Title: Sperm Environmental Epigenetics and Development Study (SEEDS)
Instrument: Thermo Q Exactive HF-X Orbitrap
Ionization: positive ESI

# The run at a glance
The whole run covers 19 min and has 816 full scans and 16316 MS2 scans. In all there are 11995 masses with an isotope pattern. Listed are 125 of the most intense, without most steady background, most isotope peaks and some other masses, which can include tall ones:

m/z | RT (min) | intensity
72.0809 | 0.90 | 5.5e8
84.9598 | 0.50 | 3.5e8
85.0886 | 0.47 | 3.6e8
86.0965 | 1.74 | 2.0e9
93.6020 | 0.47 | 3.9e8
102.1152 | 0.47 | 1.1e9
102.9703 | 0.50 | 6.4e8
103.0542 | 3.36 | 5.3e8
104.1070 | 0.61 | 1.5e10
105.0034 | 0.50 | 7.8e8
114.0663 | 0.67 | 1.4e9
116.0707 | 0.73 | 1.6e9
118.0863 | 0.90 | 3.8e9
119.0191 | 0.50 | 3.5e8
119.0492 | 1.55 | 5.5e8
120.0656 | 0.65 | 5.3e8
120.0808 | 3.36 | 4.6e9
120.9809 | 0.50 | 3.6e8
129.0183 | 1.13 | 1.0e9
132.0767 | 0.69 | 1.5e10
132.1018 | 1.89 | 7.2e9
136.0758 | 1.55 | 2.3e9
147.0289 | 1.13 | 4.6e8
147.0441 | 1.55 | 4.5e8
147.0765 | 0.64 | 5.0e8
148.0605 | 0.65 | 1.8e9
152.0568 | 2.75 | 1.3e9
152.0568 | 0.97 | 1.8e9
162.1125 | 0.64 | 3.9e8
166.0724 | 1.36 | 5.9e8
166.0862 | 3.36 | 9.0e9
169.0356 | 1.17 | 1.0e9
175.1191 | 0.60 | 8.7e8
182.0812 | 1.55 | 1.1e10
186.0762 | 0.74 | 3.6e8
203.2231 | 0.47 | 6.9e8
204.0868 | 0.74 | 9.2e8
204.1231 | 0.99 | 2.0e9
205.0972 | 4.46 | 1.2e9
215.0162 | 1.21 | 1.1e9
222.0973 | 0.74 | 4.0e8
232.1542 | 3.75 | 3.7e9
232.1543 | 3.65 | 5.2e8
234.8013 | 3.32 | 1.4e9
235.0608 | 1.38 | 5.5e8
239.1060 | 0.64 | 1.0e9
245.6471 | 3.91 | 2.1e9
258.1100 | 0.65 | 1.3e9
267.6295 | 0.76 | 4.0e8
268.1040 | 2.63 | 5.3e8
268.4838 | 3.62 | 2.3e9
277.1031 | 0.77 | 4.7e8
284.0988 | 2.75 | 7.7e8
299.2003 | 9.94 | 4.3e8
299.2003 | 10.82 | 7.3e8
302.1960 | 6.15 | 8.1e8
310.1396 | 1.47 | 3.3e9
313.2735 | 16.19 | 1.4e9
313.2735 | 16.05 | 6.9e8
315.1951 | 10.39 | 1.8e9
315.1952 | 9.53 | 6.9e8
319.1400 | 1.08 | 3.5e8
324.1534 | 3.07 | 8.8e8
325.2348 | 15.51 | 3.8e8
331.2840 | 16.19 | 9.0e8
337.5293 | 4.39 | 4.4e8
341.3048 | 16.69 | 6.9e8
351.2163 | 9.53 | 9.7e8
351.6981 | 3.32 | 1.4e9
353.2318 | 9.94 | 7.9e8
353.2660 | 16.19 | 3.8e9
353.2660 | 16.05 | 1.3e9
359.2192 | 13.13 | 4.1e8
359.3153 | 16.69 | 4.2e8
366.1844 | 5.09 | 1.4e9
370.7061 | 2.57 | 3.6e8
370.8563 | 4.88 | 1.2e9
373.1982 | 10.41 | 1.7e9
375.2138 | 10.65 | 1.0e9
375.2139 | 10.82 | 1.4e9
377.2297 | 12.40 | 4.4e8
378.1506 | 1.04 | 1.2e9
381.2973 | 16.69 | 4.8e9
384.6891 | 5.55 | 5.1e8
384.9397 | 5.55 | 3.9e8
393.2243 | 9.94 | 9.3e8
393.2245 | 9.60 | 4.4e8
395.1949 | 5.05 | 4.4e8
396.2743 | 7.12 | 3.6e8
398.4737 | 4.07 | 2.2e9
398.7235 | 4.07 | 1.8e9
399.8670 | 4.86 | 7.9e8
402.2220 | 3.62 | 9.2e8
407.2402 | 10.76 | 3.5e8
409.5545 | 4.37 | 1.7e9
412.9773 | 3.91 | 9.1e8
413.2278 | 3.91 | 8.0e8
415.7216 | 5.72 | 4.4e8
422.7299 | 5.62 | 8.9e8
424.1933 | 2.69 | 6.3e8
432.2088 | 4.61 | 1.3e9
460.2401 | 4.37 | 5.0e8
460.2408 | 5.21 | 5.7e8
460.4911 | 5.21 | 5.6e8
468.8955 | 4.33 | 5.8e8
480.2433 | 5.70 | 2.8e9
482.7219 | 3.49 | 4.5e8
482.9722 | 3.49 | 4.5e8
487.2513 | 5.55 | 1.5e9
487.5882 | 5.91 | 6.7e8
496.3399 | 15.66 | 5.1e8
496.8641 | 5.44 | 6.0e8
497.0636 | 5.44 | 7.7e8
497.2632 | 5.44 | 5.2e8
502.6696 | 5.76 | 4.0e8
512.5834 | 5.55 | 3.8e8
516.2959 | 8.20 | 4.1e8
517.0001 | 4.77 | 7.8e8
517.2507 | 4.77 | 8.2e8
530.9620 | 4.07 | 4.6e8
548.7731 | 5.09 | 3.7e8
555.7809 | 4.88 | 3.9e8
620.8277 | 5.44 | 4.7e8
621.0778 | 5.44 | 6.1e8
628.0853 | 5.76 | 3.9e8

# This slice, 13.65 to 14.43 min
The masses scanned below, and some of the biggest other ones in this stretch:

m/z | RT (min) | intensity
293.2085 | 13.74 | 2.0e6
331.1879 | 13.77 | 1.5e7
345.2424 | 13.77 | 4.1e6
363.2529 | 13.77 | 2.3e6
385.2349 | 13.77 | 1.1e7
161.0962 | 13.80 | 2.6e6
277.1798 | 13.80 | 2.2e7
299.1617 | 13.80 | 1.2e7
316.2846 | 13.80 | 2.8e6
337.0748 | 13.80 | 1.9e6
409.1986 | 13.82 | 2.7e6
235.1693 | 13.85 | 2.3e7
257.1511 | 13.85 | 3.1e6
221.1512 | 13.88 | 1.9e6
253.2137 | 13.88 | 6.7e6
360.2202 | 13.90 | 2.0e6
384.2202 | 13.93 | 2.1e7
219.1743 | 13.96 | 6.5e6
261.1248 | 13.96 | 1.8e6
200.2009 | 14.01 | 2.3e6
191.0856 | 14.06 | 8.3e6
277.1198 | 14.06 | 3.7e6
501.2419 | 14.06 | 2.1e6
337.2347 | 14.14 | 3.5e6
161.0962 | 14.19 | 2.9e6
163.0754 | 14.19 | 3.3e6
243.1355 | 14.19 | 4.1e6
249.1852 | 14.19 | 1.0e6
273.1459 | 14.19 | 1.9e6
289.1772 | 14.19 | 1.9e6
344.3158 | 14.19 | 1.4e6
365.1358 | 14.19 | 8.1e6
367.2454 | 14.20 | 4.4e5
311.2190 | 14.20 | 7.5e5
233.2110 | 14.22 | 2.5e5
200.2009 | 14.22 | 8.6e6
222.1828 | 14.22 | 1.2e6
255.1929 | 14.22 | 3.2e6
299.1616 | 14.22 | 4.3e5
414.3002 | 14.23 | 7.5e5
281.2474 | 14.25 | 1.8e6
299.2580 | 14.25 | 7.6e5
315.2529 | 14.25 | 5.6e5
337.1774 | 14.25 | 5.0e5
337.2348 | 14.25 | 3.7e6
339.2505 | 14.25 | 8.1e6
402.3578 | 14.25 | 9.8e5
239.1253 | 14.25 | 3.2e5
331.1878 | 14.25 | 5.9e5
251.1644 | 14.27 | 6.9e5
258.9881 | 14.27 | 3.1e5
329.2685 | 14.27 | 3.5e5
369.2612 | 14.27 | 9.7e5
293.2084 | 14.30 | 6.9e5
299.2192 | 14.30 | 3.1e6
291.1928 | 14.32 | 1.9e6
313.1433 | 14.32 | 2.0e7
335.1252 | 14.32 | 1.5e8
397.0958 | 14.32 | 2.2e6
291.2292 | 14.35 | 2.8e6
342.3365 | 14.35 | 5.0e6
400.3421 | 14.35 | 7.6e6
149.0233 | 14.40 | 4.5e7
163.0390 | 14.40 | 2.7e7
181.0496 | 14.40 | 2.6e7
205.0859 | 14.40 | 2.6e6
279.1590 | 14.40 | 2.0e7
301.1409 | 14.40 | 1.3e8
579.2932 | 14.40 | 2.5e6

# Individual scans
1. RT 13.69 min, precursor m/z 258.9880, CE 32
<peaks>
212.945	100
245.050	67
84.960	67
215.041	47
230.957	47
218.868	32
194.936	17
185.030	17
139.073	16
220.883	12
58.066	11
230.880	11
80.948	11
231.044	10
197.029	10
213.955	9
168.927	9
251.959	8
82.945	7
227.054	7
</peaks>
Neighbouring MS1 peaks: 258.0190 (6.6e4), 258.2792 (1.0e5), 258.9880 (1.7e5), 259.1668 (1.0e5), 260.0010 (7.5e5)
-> Reads as inorganic or metal-containing ion. Estimated probability 0.80. The spectrum may be mixed.

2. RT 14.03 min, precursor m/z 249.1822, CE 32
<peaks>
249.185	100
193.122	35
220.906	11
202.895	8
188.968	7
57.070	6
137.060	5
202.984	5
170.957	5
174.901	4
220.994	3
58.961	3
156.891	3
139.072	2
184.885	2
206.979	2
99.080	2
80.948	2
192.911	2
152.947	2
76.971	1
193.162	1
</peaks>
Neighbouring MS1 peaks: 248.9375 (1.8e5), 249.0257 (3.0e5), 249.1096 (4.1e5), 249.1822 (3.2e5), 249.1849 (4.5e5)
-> Reads as inorganic or metal-containing ion. This scan alone may not settle the call. Estimated probability 0.78. The spectrum may be mixed.

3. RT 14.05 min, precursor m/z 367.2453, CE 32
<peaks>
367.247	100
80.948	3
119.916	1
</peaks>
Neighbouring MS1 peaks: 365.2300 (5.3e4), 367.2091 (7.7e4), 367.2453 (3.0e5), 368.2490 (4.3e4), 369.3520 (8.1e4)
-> Best ion formula, uncertain: C19H36NaO5+. Another ion of the same compound would help confirm this.

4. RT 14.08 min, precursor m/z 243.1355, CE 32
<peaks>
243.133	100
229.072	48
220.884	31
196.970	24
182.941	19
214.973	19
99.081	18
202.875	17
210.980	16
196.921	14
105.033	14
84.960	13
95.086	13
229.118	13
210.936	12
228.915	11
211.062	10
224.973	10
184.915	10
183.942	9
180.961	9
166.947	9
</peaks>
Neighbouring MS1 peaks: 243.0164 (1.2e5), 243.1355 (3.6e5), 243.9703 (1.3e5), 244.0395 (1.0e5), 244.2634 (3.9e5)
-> Fragments with one fitting formula: 99.081 C6H11O+, 95.086 C7H11+. The spectrum may be mixed.

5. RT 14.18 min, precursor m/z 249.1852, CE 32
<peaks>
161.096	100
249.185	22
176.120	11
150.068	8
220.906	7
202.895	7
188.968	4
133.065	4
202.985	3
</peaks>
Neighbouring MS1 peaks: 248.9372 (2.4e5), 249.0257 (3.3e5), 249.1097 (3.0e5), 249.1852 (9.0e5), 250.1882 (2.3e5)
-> The ion is C16H25O2+. Estimated probability 0.96.
Assigned peaks:
161.096 C11H13O+ (C5H12O lost)
176.120 C12H16O+•
249.185 precursor

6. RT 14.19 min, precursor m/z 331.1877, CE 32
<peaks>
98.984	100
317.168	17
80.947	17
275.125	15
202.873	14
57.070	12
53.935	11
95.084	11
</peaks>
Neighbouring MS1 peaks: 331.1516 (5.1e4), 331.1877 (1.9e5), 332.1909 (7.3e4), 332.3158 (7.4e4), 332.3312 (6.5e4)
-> Best ion formula, uncertain: C18H28NaO4+. This scan alone may not settle the call. Estimated probability 0.90.
Assigned peaks:
57.070 C4H9+
275.125 C14H20NaO4+ (C4H8 lost)

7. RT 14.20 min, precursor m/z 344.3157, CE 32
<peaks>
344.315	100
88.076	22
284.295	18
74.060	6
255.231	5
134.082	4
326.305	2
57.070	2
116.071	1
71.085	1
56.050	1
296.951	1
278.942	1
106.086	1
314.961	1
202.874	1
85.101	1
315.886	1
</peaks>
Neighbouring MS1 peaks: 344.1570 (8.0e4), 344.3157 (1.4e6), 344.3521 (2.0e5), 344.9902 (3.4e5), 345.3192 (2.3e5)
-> C20H42NO3+; most likely C20H41NO3 as [M+H]+. No structure assigned. Estimated probability 0.90.
Assigned peaks:
56.050 C3H6N+
57.070 C4H9+
71.085 C5H11+
74.060 C3H8NO+
88.076 C4H10NO+
106.086 C4H12NO2+
116.071 C5H10NO2+
134.082 C5H12NO3+
255.231 C16H31O2+ (C4H11NO lost)
284.295 C18H38NO+ (C2H4O2 lost)
326.305 C20H40NO2+ (H2O lost)
344.315 precursor

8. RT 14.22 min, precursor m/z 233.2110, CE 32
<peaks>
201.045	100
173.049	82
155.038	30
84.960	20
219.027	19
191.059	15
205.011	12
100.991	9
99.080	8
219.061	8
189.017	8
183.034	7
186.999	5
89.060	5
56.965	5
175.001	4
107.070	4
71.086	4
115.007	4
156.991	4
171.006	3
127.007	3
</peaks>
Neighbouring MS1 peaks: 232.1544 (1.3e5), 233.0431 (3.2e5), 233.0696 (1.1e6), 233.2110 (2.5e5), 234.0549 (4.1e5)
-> Best ion formula, uncertain: C13H29O3+. This spectrum alone may not be enough to confirm it. Much of the strong signal is not assigned to this ion. The spectrum may be mixed.

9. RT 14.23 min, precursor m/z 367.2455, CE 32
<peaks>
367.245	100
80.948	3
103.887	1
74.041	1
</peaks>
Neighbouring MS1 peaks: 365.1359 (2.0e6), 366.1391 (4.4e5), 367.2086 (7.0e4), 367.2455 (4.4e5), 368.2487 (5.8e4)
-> The ion is C19H36NaO5+. Another ion of the same compound would help confirm this.

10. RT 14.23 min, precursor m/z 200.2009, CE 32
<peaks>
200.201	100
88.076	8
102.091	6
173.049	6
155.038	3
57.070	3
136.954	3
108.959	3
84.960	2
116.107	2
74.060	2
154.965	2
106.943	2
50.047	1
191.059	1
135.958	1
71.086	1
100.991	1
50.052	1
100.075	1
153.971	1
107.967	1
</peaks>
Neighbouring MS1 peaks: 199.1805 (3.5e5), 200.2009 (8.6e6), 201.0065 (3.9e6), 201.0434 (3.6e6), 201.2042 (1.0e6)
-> C12H26NO+; most likely C12H25NO as [M+H]+. No structure assigned.

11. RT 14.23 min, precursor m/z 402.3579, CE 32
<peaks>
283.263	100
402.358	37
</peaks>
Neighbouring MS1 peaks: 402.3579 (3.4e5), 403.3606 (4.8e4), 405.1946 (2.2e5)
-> The ion is C23H48NO4+. Estimated probability 0.99.
Assigned peaks:
283.263 C18H35O2+
402.358 precursor
Chance of each structure for C23H48NO4 [M]+:
0.37 2-hexadecanoyloxyethyl-bis(2-hydroxyethyl)-methylazanium, CCCCCCCCCCCCCCCC(=O)OCC[N+](C)(CCO)CCO
0.63 not listed

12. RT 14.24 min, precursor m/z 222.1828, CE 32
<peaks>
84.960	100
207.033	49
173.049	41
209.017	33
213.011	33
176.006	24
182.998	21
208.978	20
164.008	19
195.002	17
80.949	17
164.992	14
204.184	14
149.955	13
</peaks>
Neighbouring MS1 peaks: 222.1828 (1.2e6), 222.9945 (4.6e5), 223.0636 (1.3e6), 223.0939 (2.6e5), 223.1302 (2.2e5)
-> Comes out with scan 10, and together they fit one molecule, C12H25NO, as [M+H]+ there and [M+Na]+ here. The ion is then C12H25NNaO+.

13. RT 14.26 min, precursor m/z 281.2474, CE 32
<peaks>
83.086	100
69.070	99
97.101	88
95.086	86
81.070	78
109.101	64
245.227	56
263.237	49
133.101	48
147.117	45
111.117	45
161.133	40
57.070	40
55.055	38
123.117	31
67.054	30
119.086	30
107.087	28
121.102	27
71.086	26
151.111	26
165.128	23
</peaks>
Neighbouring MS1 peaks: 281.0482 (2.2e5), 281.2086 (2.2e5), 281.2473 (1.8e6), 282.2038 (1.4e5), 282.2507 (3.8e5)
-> The ion is C18H33O2+. Estimated probability 1.00. Likely class: Fatty Acyls.
Assigned peaks:
55.055 C4H7+
57.070 C4H9+
67.054 C5H7+
69.070 C5H9+
71.086 C5H11+
81.070 C6H9+
83.086 C6H11+
95.086 C7H11+
97.101 C7H13+
107.087 C8H11+
109.101 C8H13+
111.117 C8H15+
119.086 C9H11+
121.102 C9H13+
123.117 C9H15+
133.101 C10H13+
147.117 C11H15+
151.111 C10H15O+
165.128 C11H17O+
245.227 C18H29+ (2 H2O lost)
263.237 C18H31O+ (H2O lost)

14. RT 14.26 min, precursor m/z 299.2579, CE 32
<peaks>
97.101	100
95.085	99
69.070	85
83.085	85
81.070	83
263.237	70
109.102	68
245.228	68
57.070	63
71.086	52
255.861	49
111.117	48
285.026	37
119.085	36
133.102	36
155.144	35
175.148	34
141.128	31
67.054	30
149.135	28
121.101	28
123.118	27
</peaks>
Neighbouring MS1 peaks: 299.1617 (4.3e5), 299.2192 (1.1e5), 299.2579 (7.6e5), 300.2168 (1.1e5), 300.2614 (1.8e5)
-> The ion is C18H35O3+. Estimated probability 1.00.
Assigned peaks:
57.070 C4H9+
67.054 C5H7+
69.070 C5H9+
71.086 C5H11+
81.070 C6H9+
83.085 C6H11+
95.085 C7H11+
97.101 C7H13+
109.102 C8H13+
111.117 C8H15+
119.085 C9H11+
121.101 C9H13+
123.118 C9H15+
133.102 C10H13+
141.128 C9H17O+
155.144 C10H19O+
263.237 C18H31O+ (2 H2O lost)

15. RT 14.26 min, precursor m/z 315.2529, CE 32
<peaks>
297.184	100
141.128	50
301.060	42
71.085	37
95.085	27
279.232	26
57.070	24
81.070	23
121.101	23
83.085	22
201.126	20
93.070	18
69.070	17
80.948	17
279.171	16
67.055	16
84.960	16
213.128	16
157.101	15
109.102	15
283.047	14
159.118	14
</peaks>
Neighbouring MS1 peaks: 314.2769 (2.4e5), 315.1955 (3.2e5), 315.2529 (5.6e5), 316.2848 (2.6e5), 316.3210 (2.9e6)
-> The ion is C18H35O4+. Estimated probability 0.93.
Assigned peaks:
57.070 C4H9+
67.055 C5H7+
69.070 C5H9+
71.085 C5H11+
81.070 C6H9+
83.085 C6H11+
93.070 C7H9+
95.085 C7H11+
109.102 C8H13+
121.101 C9H13+
141.128 C9H17O+
157.101 C12H13+
279.232 C18H31O2+ (2 H2O lost)

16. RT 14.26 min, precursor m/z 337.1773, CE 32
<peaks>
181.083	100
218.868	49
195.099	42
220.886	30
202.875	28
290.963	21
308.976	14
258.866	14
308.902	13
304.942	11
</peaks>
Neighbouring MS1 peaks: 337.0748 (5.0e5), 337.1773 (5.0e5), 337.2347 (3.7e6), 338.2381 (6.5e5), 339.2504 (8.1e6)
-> The ion is C20H26NaO3+. Another ion of the same compound would help confirm this. The spectrum may be mixed.

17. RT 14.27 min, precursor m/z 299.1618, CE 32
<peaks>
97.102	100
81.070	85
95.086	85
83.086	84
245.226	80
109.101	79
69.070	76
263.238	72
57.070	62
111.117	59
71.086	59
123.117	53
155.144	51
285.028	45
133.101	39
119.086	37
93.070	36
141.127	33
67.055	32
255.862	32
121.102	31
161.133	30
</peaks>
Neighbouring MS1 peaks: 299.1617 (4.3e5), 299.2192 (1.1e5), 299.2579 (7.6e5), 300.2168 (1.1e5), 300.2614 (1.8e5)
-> Fragments with one fitting formula: 141.127 C9H17O+, 133.101 C10H13+, 123.117 C9H15+, 119.086 C9H11+, 111.117 C8H15+, 109.101 C8H13+, 97.102 C7H13+, 95.086 C7H11+, 93.070 C7H9+, 83.086 C6H11+, 81.070 C6H9+, 71.086 C5H11+, 69.070 C5H9+, 67.055 C5H7+, 57.070 C4H9+. The spectrum may be mixed.

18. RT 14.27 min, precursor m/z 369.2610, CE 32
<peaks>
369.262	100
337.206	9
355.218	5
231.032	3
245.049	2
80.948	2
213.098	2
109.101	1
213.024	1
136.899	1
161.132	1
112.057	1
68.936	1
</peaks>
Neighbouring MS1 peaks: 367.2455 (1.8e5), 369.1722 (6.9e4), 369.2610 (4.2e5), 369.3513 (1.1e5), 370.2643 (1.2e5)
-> Fragments with one fitting formula: 161.132 C12H17+, 109.101 C8H13+.

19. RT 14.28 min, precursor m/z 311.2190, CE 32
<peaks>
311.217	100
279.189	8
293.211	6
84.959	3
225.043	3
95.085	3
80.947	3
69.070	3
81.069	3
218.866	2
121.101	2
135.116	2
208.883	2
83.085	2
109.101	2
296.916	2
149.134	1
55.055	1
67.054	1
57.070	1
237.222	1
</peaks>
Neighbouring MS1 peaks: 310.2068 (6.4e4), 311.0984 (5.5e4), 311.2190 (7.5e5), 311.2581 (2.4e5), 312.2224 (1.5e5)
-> Fragments with one fitting formula: 109.101 C8H13+, 95.085 C7H11+, 83.085 C6H11+, 81.069 C6H9+, 69.070 C5H9+, 67.054 C5H7+, 57.070 C4H9+, 55.055 C4H7+.

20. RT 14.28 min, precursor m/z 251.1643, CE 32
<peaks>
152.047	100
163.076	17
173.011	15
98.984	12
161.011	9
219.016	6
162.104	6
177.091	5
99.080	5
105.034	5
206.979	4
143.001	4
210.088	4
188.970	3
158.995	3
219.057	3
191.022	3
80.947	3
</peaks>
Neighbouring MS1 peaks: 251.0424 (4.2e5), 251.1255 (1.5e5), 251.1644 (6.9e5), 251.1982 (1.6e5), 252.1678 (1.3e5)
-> Best ion formula, uncertain: C15H23O3+. Estimated probability 0.52. The spectrum may be mixed.
Assigned peaks:
99.080 C6H11O+
105.034 C7H5O+
152.047 C8H8O3+•
163.076 C10H11O2+ (C5H12O lost)
177.091 C11H13O2+ (C4H10O lost)

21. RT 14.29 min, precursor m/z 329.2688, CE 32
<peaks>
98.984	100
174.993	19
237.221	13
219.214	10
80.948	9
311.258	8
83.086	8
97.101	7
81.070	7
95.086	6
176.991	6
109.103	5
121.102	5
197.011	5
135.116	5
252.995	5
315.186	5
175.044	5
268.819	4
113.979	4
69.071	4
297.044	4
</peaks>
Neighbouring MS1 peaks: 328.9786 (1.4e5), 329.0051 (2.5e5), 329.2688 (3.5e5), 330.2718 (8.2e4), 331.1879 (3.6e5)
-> Best ion formula, uncertain: C19H37O4+. Much of the strong signal is not assigned to this ion. The spectrum may be mixed.

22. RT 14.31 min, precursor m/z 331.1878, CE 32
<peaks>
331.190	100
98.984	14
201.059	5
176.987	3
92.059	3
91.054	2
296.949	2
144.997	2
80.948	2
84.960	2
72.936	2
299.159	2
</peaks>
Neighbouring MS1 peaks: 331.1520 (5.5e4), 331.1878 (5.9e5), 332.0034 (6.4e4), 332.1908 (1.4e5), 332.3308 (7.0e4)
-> The ion is C18H28NaO4+. This scan alone may not settle the call.

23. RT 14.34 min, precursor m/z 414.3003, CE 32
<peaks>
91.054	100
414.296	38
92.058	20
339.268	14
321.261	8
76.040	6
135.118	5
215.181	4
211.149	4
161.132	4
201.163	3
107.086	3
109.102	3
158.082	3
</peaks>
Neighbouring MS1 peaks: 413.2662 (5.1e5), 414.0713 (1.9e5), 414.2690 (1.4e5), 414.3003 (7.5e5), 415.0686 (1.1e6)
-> Tentatively glycodeoxycholic acid, CC(CCC(=O)NCC(=O)O)C1CCC2C3CCC4CC(O)CCC4(C)C3CC(O)C12C (C26H43NO5, [M+H-2H2O]+). Estimated probability 0.53. Likely class: Steroids and steroid derivatives.
Assigned peaks:
76.040 C2H6NO2+
91.054 C7H7+
135.118 C10H15+
339.268 C24H35O+ (C2H5NO2 lost)
414.296 precursor
Chance of each structure:
0.53 glycodeoxycholic acid, CC(CCC(=O)NCC(=O)O)C1CCC2C3CCC4CC(O)CCC4(C)C3CC(O)C12C as [M+H-2H2O]+
0.05 Glycoursodeoxycholic acid, CC(CCC(=O)NCC(=O)O)C1CCC2C3C(O)CC4CC(O)CCC4(C)C3CCC12C as [M+H-2H2O]+
0.04 CC(CCC(=O)NCC(=O)O)C1CCC2C3CC=C4CC(O)CCC4(C)C3CCC12C as [M+H-H2O]+
0.38 not listed

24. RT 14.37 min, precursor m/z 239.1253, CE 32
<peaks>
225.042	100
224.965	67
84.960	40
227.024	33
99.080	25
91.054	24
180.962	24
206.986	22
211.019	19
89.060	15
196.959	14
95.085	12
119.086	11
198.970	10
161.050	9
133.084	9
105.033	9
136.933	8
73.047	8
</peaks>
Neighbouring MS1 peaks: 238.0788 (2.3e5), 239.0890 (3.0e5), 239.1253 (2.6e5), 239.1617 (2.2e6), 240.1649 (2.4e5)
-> Reads as metal adduct ion. Estimated probability 0.93. The spectrum may be mixed.

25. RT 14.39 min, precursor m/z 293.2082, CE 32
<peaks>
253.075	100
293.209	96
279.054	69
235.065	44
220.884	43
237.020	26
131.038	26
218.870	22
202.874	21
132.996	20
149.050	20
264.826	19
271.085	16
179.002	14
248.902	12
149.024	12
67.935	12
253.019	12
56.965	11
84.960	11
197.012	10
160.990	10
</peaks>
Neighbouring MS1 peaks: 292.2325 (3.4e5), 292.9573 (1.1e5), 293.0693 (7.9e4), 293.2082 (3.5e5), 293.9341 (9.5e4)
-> Reads as inorganic or metal-containing ion. This scan alone may not settle the call. Estimated probability 0.78. The spectrum may be mixed.

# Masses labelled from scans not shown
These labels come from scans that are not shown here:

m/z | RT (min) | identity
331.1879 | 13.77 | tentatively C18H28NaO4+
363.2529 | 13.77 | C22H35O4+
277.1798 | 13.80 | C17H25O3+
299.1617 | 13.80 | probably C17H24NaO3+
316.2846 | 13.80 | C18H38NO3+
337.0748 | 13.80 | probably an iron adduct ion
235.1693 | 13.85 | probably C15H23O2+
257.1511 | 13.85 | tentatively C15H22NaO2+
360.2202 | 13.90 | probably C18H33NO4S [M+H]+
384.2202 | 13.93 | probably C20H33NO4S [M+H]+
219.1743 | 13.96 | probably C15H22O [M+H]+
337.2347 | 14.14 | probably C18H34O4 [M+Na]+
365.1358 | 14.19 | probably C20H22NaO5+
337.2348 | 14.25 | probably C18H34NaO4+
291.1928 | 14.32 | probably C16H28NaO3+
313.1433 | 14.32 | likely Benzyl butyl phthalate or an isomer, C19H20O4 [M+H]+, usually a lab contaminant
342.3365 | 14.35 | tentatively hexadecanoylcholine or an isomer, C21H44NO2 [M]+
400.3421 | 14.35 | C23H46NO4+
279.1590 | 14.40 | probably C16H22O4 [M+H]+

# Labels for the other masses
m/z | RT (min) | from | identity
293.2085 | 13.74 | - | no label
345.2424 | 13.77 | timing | probably [M+H-H2O]+ of the molecule that gives 363.2529 (C22H34O4)
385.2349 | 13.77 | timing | probably [M+Na]+ of the molecule that gives 363.2529 (C22H34O4)
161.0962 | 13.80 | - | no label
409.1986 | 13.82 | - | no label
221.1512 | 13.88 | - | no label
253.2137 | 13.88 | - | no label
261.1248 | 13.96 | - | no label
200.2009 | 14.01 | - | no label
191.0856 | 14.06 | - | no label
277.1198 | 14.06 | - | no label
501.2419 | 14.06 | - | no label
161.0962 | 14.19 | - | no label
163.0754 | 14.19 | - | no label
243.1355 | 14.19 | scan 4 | no label
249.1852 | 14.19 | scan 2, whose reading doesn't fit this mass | no label
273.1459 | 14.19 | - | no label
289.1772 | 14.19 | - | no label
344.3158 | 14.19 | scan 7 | probably C20H41NO3 [M+H]+
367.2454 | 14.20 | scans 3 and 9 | tentatively C19H36NaO5+
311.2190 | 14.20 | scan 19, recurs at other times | no label (perhaps background, or a peak's tail)
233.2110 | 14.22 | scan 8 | tentatively C13H29O3+ (the spectrum may be mixed)
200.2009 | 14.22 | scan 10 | probably C12H25NO [M+H]+
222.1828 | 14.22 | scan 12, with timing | probably [M+Na]+ of the molecule that gives 200.2009 (C12H25NO)
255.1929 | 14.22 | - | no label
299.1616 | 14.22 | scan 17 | no label
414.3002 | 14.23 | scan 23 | tentatively glycodeoxycholic acid, C26H43NO5 [M+H-2H2O]+
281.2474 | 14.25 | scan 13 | C18H33O2+
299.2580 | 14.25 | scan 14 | C18H35O3+
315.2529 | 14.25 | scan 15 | C18H35O4+
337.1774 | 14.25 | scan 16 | probably C20H26NaO3+ (the spectrum may be mixed)
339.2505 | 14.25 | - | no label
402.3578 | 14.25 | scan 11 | C23H48NO4+
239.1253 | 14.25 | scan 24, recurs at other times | probably a metal adduct ion (perhaps background, or a peak's tail)
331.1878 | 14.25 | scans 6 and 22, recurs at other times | tentatively C18H28NaO4+ (perhaps background, or a peak's tail)
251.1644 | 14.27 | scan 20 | tentatively C15H23O3+ (the spectrum may be mixed)
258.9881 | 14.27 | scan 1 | probably an inorganic or metal-containing ion
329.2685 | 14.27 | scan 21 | tentatively C19H37O4+ (the spectrum may be mixed)
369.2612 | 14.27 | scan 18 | no label
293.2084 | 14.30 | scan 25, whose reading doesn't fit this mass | no label
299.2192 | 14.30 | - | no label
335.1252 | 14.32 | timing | probably [M+Na]+ of the molecule that gives 313.1433 (likely Benzyl butyl phthalate or an isomer), usually a lab contaminant
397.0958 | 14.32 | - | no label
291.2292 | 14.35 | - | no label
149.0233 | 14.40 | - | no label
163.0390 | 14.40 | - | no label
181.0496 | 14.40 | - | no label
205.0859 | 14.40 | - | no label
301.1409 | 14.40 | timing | probably [M+Na]+ of the molecule that gives 279.1590 (C16H22O4)
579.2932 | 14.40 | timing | probably [2M+Na]+ of the molecule that gives 279.1590 (C16H22O4)

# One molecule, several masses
- At 13.77 min, 3 masses probably come from one molecule, C22H34O4: 363.2529 [M+H]+, 385.2349 [M+Na]+ and 345.2424 [M+H-H2O]+.
- At 14.22 min, 2 masses probably come from one molecule, C12H25NO: 200.2009 [M+H]+ and 222.1828 [M+Na]+.
- At 14.32 min, 2 masses probably come from one molecule, likely Benzyl butyl phthalate or an isomer (C19H20O4), usually a lab contaminant: 313.1433 [M+H]+ and 335.1252 [M+Na]+.
- At 14.40 min, 3 masses probably come from one molecule, C16H22O4: 279.1590 [M+H]+, 301.1409 [M+Na]+ and 579.2932 [2M+Na]+.